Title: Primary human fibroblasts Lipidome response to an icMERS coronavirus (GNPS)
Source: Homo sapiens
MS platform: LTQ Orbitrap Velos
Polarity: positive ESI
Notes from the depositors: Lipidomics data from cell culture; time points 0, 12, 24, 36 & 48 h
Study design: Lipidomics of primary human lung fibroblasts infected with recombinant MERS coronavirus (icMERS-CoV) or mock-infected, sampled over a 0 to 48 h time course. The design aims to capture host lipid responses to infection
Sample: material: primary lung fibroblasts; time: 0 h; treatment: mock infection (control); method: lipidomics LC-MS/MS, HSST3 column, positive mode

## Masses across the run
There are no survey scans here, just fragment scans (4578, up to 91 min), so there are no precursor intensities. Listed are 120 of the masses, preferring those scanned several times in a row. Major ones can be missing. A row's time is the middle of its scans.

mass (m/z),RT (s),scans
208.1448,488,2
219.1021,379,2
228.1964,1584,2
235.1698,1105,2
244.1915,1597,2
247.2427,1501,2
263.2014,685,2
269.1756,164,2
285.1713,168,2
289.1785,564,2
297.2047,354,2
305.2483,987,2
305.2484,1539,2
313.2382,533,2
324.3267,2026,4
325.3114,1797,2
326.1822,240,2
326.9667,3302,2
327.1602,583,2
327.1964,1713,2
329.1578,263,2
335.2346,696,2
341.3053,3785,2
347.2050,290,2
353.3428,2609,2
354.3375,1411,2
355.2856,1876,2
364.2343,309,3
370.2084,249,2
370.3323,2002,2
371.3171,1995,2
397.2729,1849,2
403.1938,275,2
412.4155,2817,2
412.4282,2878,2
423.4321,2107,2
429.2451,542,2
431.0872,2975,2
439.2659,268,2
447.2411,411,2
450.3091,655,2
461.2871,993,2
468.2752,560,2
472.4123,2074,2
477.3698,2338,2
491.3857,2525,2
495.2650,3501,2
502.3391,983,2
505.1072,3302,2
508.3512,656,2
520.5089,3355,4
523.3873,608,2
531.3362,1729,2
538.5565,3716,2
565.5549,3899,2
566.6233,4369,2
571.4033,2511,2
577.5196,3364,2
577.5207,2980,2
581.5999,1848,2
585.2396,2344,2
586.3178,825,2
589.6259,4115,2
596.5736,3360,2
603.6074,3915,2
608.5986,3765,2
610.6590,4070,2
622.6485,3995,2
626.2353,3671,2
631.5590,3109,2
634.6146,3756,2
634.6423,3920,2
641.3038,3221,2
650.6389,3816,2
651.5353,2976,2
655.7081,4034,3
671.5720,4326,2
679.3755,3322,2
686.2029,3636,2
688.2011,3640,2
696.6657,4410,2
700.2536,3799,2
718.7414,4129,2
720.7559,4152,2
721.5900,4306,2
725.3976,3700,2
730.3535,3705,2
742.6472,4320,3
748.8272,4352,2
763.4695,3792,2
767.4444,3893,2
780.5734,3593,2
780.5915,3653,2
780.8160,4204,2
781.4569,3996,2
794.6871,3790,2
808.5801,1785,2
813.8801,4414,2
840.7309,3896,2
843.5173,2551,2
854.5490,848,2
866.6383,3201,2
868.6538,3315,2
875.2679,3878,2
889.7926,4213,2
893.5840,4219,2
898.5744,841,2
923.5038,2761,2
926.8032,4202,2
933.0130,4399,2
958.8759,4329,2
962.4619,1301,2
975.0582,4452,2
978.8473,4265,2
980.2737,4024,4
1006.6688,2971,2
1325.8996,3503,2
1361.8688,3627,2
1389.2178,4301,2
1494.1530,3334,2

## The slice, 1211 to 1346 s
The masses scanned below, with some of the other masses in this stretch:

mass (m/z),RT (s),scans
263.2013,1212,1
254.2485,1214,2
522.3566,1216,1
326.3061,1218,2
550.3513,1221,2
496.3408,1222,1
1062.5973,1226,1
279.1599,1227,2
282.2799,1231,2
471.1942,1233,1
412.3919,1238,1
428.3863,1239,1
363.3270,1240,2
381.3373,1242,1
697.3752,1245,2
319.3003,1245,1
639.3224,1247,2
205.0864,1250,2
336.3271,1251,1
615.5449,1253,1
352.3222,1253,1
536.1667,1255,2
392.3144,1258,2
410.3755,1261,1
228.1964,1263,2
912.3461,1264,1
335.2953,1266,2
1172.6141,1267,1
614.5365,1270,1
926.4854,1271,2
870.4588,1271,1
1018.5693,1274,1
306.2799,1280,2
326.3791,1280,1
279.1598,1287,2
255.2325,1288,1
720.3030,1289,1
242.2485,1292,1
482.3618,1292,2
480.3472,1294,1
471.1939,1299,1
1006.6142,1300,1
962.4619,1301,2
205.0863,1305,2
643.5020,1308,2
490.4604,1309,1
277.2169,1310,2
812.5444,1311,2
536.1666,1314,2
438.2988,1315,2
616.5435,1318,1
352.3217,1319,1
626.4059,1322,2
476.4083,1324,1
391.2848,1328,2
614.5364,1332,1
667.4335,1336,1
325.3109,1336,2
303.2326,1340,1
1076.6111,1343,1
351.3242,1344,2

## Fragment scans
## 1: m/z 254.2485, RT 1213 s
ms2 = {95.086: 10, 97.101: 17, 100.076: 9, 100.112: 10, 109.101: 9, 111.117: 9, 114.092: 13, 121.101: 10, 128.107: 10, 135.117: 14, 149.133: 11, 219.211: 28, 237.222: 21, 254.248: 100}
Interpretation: Ion C16H32NO+, likely [M+H]+ of C16H31NO; structure open. Confidence 0.90.

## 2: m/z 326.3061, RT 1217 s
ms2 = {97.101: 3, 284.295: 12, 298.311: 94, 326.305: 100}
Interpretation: Composition C20H40NO2+; not identified further. Confidence 1.00.

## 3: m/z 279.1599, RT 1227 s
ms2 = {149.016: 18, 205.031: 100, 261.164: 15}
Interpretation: Composition C16H23O4+; not identified further. This scan alone may not settle the call. Some main peaks are unassigned, so the spectrum may be mixed.

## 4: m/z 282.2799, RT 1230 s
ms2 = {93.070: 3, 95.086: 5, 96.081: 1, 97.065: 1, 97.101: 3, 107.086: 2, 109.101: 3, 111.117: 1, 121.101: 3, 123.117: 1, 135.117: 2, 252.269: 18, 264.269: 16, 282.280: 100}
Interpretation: Composition C18H36NO+; not identified further. Confidence 1.00.

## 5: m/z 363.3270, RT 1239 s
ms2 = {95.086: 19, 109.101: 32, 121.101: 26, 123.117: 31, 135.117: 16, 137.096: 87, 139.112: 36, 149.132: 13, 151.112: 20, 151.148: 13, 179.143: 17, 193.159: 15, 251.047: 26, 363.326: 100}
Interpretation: Best ion formula, uncertain: C24H43O2+. Confidence 0.81.

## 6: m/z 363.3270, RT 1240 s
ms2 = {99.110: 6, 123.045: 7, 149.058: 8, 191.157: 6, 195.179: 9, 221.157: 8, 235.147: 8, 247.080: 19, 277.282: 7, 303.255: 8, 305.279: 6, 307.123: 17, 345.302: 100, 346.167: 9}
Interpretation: Best ion formula, uncertain: C24H43O2+. This scan alone may not settle the call. Some main peaks are unassigned, so the spectrum may be mixed.

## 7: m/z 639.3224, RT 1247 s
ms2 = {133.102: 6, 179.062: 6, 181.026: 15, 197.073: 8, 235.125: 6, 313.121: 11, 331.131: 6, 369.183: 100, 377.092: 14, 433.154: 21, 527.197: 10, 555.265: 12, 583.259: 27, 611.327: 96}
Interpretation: Mass differences fit CO to 611.327, C4H8 to 583.259. By mass alone: 133.102 C10H13+. No formula scored well. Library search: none.

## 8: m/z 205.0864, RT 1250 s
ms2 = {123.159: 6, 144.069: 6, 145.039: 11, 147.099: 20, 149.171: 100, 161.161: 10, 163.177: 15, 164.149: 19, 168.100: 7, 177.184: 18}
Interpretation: Composition C12H13O3+; not identified further. This scan alone may not settle the call. Some main peaks are unassigned, so the spectrum may be mixed.

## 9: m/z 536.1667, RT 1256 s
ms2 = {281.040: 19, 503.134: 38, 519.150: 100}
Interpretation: Likely siloxane background ion. This scan alone may not settle the call. Confidence 0.93.

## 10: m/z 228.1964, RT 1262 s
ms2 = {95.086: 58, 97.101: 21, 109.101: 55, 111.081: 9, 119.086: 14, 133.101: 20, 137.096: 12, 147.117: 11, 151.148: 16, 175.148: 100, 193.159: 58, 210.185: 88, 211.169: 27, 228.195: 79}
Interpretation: Composition C13H26NO2+; not identified further. Confidence 1.00.

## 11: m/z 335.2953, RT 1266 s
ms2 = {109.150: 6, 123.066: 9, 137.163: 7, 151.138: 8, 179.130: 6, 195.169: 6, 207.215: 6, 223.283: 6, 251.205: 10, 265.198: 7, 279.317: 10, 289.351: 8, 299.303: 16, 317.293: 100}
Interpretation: Best ion formula, uncertain: C22H39O2+. This scan alone may not settle the call. Some main peaks are unassigned, so the spectrum may be mixed.

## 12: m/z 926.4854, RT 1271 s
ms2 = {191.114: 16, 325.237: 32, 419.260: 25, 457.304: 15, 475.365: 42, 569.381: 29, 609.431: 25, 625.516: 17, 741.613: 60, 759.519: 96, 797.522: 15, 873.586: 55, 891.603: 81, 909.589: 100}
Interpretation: Composition C57H68NO10+; not identified further. This scan alone may not settle the call. Some main peaks are unassigned, so the spectrum may be mixed.

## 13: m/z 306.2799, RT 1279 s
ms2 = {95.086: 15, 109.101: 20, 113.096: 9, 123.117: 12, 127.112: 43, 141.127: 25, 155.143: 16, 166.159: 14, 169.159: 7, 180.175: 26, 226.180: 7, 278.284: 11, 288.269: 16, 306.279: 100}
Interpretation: Composition C20H36NO+; not identified further. Confidence 0.98.

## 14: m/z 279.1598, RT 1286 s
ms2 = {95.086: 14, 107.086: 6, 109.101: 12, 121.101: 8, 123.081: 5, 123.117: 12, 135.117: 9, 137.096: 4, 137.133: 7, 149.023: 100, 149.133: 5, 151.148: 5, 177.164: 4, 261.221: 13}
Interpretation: Ion C16H23O4+, likely [M+H]+ of C16H22O4; structure open. Confidence 0.97.
Candidates for C16H22O4 [M+H]+, with the chance of each:
  Dibutyl phthalate, CCCCOC(=O)c1ccccc1C(=O)OCCCC 0.20
  Diisobutyl phthalate, CC(C)COC(=O)c1ccccc1C(=O)OCC(C)C 0.11
  MEHP, CCCCC(CC)COC(=O)c1ccccc1C(=O)O 0.06
  Octyl hydrogen phthalate, CCCCCCCCOC(=O)c1ccccc1C(=O)O 0.04
  not listed 0.59

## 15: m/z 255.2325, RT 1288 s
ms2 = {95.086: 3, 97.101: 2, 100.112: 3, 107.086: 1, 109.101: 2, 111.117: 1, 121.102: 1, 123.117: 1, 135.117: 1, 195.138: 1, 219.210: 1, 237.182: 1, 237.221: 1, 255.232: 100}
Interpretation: Mass differences fit H2O to 237.221, 2 H2O to 219.210. Composition C16H31O2+; not identified further. Confidence 1.00.

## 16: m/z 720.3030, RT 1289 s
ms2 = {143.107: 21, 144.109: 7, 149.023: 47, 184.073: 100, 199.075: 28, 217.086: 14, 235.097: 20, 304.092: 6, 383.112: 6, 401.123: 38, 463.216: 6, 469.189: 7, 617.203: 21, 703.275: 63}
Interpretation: Mass differences fit NH3 to 703.275. Formula candidates: C39H46NO12+ 0.39. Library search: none.

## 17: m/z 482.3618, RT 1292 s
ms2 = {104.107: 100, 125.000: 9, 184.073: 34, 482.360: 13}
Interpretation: Probably LPC O-16:0, C24H52NO6P, as [M+H]+. Confidence 0.88.

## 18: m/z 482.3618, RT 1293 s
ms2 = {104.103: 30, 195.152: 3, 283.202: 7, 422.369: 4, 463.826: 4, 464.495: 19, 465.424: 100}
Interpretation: Composition C24H53NO6P+; not identified further. This scan alone may not settle the call. Some main peaks are unassigned, so the spectrum may be mixed.

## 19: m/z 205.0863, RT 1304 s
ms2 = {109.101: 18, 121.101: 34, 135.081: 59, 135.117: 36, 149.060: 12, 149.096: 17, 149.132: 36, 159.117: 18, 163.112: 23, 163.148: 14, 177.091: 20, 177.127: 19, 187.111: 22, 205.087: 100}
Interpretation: Mass differences fit CO to 177.091. Composition C12H13O3+; not identified further.

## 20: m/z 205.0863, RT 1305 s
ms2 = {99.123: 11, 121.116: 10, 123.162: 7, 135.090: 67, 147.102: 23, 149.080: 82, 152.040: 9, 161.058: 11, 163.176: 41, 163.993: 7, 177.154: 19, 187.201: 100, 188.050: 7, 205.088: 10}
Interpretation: Best ion formula, uncertain: C12H13O3+. This scan alone may not settle the call. Some main peaks are unassigned, so the spectrum may be mixed.

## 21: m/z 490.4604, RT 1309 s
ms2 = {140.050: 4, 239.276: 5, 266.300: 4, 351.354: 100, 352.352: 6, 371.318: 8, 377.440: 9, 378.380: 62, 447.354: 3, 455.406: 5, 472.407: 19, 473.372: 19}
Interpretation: Best ion formula, uncertain: C28H56N7+. This scan alone may not settle the call. Some main peaks are unassigned, so the spectrum may be mixed.

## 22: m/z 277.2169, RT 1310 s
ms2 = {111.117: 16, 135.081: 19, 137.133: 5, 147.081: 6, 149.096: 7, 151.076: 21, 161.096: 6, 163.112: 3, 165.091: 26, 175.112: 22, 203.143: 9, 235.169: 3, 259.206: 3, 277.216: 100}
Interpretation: Composition C18H29O2+; not identified further. Confidence 1.00.

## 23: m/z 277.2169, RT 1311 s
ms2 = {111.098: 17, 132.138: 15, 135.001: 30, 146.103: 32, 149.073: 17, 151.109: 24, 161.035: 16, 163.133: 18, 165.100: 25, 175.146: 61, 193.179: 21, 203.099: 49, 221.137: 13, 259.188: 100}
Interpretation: Composition C18H29O2+; not identified further. This scan alone may not settle the call. Some main peaks are unassigned, so the spectrum may be mixed.

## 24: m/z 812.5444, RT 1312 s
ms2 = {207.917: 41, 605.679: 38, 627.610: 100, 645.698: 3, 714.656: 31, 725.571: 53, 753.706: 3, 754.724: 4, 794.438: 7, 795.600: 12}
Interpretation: Best ion formula, uncertain: C44H79NO10P+.

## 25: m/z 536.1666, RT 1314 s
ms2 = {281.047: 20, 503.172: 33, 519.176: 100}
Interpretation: Likely siloxane background ion. This scan alone may not settle the call. Confidence 0.93.

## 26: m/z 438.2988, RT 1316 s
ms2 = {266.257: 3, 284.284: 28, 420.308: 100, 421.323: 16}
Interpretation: Composition C21H45NO6P+; not identified further. This scan alone may not settle the call. Some main peaks are unassigned, so the spectrum may be mixed.

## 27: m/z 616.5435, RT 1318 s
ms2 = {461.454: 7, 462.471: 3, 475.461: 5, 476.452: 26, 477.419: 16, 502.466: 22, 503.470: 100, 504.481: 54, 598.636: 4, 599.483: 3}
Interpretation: Likely inorganic or metal-containing ion. This scan alone may not settle the call. Confidence 0.78.

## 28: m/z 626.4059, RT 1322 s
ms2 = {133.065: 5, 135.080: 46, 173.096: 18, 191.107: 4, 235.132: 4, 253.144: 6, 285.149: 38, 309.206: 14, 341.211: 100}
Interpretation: Ion C37H56NO7+, likely [M+NH4]+ of C37H52O7; structure open. Confidence 0.95.

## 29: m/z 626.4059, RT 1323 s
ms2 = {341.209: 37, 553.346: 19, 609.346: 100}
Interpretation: Composition C37H56NO7+; not identified further. This scan alone may not settle the call. Some main peaks are unassigned, so the spectrum may be mixed.

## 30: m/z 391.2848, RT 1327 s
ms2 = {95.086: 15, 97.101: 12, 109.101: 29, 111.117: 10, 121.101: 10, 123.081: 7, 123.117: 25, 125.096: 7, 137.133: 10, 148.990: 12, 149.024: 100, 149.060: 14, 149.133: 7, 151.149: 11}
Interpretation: Best ion formula, uncertain: C24H39O4+. Confidence 0.68.

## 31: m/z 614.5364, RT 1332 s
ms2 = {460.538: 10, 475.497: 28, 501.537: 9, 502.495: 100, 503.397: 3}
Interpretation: Best ion formula, uncertain: C36H72NO6+. This scan alone may not settle the call. Confidence 0.70.

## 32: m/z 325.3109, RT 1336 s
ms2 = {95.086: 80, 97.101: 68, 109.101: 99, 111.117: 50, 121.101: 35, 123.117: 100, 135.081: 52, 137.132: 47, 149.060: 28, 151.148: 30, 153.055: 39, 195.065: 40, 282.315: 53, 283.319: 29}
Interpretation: Ion C21H41O2+, likely [M+H]+ of C21H40O2; structure open. Confidence 0.84.

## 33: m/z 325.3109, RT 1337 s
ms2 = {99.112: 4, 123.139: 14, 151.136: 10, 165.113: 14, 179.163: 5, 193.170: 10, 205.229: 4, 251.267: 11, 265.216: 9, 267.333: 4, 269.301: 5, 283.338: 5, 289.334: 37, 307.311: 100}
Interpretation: Composition C21H41O2+; not identified further. This scan alone may not settle the call. Some main peaks are unassigned, so the spectrum may be mixed.

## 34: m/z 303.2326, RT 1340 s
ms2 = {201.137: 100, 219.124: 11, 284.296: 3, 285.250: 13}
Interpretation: Best ion formula, uncertain: C20H31O2+. This scan alone may not settle the call. Some main peaks are unassigned, so the spectrum may be mixed.

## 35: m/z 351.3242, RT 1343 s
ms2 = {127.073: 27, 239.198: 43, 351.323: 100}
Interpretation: Ion C19H39N6+, likely [M+H]+ of C19H38N6; structure open. Confidence 0.80.
Candidates for C19H38N6 [M+H]+, with the chance of each:
  CC(C)(C)CC(C)(C)Nc1nc(N)nc(NC(C)(C)CC(C)(C)C)n1 (in silico) 0.18
  not listed 0.82

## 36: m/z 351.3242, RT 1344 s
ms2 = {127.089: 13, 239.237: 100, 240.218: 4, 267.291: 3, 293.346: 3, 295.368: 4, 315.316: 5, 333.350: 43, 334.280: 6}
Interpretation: Ion C19H39N6+, likely [M+H]+ of C19H38N6; structure open. This scan alone may not settle the call. Confidence 0.74.
Candidates for C19H38N6 [M+H]+, with the chance of each:
  CC(C)(C)CC(C)(C)Nc1nc(N)nc(NC(C)(C)CC(C)(C)C)n1 (in silico) 0.13
  not listed 0.87

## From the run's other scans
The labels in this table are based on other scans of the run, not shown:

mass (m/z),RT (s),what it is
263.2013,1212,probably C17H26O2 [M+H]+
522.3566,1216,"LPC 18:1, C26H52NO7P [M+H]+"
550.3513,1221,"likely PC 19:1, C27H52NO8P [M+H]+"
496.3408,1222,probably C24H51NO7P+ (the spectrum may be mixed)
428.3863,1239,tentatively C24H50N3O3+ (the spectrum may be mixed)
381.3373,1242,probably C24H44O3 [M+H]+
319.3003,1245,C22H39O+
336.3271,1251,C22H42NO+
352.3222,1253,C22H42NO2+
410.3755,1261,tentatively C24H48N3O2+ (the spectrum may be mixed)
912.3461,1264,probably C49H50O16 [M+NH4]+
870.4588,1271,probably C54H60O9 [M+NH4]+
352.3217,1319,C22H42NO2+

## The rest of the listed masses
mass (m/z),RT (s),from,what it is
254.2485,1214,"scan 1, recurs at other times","probably C16H31NO [M+H]+ (perhaps background, or a peak's tail)"
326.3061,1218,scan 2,C20H40NO2+
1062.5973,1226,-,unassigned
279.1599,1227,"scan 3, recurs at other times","probably C16H23O4+ (the spectrum may be mixed) (perhaps background, or a peak's tail)"
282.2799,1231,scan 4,C18H36NO+
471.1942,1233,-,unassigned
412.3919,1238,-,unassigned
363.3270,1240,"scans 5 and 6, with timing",probably [M+H-H2O]+ of the molecule that gives 381.3373 (C24H44O3)
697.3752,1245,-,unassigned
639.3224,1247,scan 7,unassigned
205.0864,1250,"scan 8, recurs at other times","probably C12H13O3+ (the spectrum may be mixed) (perhaps background, or a peak's tail)"
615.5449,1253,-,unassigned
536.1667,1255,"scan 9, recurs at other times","probably a siloxane background ion (perhaps background, or a peak's tail)"
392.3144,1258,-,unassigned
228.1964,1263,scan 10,C13H26NO2+
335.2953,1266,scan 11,tentatively C22H39O2+ (the spectrum may be mixed)
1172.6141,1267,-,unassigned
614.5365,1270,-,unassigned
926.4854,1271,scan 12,probably C57H68NO10+ (the spectrum may be mixed)
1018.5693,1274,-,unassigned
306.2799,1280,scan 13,C20H36NO+
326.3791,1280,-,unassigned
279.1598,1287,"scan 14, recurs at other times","probably C16H22O4 [M+H]+ (perhaps background, or a peak's tail)"
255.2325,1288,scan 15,C16H31O2+
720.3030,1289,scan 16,unassigned
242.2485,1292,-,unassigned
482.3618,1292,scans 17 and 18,"likely LPC O-16:0, C24H52NO6P [M+H]+"
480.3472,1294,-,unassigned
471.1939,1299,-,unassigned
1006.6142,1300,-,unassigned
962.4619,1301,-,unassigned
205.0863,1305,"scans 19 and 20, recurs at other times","probably C12H13O3+ (perhaps background, or a peak's tail)"
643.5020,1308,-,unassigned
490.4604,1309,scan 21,tentatively C28H56N7+ (the spectrum may be mixed)
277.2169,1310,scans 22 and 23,C18H29O2+
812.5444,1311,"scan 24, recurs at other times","tentatively C44H79NO10P+ (perhaps background, or a peak's tail)"
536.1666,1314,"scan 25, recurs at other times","probably a siloxane background ion (perhaps background, or a peak's tail)"
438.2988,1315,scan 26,probably C21H45NO6P+ (the spectrum may be mixed)
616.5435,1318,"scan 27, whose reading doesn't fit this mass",unassigned
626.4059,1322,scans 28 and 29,probably C37H52O7 [M+NH4]+
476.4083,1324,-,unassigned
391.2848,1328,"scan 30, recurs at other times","tentatively C24H39O4+ (perhaps background, or a peak's tail)"
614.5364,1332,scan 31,tentatively C36H72NO6+
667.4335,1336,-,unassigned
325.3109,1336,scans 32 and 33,probably C21H40O2 [M+H]+
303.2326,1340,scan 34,tentatively C20H31O2+ (the spectrum may be mixed)
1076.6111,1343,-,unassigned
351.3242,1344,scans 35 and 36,probably C19H38N6 [M+H]+

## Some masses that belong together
- At 1242 s, 2 masses probably come from one molecule, C24H44O3: 381.3373 [M+H]+ and 363.3270 [M+H-H2O]+.